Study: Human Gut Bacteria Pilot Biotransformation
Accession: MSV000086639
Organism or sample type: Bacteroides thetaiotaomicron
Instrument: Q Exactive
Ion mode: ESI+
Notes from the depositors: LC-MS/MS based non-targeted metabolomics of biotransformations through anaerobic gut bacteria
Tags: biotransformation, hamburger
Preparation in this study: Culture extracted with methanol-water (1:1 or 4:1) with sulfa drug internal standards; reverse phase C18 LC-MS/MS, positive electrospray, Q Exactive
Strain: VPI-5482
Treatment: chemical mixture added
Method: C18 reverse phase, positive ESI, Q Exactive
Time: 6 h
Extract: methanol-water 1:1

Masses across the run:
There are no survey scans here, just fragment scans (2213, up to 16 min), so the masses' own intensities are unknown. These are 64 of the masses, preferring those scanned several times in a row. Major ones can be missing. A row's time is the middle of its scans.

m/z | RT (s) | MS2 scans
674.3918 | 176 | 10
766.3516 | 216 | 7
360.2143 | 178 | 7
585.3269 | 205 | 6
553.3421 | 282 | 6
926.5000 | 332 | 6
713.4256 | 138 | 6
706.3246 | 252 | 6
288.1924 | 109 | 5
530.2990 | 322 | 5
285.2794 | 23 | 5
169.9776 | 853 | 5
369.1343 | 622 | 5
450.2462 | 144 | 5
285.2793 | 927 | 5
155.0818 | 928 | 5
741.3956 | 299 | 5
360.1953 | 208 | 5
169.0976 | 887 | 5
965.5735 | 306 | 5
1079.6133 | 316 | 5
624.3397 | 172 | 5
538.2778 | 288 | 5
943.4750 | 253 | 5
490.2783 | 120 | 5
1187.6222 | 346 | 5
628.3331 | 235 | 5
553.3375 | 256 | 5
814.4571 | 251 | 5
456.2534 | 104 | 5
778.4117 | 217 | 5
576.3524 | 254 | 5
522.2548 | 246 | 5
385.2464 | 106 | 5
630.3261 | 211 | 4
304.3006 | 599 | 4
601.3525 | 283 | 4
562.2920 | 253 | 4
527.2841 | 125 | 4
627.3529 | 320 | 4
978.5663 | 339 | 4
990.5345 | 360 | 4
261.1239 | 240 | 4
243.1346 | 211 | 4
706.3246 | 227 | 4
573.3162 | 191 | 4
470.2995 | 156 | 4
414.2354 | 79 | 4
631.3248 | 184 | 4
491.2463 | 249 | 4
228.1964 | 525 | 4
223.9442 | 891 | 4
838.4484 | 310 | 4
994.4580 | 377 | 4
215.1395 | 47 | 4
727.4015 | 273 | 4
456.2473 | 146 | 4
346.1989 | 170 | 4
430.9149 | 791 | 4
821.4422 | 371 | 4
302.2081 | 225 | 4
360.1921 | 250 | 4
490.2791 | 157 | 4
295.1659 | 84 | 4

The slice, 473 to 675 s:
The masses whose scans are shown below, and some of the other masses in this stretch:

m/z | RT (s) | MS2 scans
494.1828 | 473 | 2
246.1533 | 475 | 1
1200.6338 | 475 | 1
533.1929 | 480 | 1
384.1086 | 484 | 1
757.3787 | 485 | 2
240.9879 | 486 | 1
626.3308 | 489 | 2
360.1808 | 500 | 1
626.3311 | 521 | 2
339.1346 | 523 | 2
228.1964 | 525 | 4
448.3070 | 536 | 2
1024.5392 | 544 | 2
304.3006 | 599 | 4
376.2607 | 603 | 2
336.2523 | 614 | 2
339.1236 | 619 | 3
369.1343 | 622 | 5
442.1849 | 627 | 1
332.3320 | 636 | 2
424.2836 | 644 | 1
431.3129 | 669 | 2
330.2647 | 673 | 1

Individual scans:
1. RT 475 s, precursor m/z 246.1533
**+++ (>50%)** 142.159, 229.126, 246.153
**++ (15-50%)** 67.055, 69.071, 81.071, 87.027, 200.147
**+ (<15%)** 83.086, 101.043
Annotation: Neutral losses: NH3 to 229.126, CH2O2 to 200.147. Likely 2-octyl-1,3-thiazolidine-4-carboxylic acid, CCCCCCCCC1NC(C(=O)O)CS1 (C12H23NO2S, [M+H]+). Estimated probability 0.70. Class: Carboxylic acids and derivatives.
Candidates for C12H23NO2S [M+H]+, with the chance of each:
- 2-octyl-1,3-thiazolidine-4-carboxylic acid, CCCCCCCCC1NC(C(=O)O)CS1: 0.70
- other: 0.30

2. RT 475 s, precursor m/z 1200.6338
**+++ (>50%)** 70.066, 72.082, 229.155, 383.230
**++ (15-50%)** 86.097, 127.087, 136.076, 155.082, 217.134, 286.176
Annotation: Fragments with one fitting formula: 155.082 C7H11N2O2+, 136.076 C8H10NO+, 127.087 C6H11N2O+, 86.097 C5H12N+. No confident formula. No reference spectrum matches.

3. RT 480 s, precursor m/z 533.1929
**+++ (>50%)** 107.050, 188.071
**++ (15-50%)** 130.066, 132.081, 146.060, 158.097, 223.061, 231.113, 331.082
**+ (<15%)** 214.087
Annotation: Ion C29H29N2O8+, likely [M+H]+ of C29H28N2O8; structure open. Estimated probability 0.82.

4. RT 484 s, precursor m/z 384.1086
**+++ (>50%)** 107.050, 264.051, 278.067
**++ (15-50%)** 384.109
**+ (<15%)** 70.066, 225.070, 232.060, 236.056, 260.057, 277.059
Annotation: Tentative formulas, best first: C20H18NO7+ 0.89; C12H22N3O9S+ 0.10. If C20H18NO7+: assigned product ions: 278.067 C13H12NO6+, 264.051 C12H10NO6+, 107.050 C7H7O+. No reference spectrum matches.

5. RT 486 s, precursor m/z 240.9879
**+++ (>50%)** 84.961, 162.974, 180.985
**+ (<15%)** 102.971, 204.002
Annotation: Reads as inorganic or metal-containing ion. Estimated probability 0.80.

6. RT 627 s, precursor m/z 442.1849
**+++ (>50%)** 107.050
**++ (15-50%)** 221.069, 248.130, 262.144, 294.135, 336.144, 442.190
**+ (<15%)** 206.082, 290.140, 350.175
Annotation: Fragments with one fitting formula: 107.050 C7H7O+. Tentative formulas, best first: C22H29NNaO7+ 0.30. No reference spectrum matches.

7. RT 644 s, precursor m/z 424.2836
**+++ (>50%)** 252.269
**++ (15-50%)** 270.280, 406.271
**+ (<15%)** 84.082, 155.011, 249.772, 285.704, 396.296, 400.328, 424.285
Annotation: Fragment formulas: 270.280 C17H36NO+, 252.269 C17H34N+, 84.082 C5H10N+. Ion C20H43NO6P+, likely [M+H]+ of C20H42NO6P; structure open. Estimated probability 0.89.

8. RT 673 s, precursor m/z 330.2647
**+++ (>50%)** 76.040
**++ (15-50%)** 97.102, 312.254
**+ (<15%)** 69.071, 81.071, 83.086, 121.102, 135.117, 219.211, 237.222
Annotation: Assigned product ions: 312.254 C18H34NO3+, 121.102 C9H13+, 97.102 C7H13+, 76.040 C2H6NO2+. 3-hydroxyhexadecanoyl glycine, C18H35NO4, [M+H]+, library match (level 2). SMILES CCCCCCCCCCCCCC(O)CC(=O)NCC(=O)O Branching and double-bond position are not determined by this spectrum.

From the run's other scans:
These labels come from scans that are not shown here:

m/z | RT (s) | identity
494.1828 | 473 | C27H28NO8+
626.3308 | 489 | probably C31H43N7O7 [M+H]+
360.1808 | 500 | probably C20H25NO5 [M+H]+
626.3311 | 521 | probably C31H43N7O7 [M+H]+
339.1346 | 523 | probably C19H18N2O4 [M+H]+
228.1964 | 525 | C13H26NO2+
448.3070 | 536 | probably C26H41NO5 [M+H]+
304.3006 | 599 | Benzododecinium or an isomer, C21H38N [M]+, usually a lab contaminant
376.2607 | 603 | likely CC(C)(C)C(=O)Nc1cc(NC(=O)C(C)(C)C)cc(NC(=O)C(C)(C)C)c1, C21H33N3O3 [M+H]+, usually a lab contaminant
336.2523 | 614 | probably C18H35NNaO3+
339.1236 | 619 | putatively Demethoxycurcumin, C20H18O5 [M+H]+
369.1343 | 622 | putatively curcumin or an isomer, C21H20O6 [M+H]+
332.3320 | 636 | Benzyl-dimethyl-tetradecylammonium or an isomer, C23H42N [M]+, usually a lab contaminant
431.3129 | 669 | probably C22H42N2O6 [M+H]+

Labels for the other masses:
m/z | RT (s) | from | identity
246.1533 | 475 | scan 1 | likely 2-octyl-1,3-thiazolidine-4-carboxylic acid, C12H23NO2S [M+H]+
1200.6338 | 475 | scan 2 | unassigned
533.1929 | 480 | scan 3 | probably C29H28N2O8 [M+H]+
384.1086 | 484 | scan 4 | unassigned
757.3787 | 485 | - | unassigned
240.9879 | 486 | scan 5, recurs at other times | probably an inorganic or metal-containing ion (perhaps background, or a peak's tail)
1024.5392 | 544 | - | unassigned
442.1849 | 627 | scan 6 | unassigned
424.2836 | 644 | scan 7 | probably C20H42NO6P [M+H]+
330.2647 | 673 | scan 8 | putatively 3-hydroxyhexadecanoyl glycine or an isomer, C18H35NO4 [M+H]+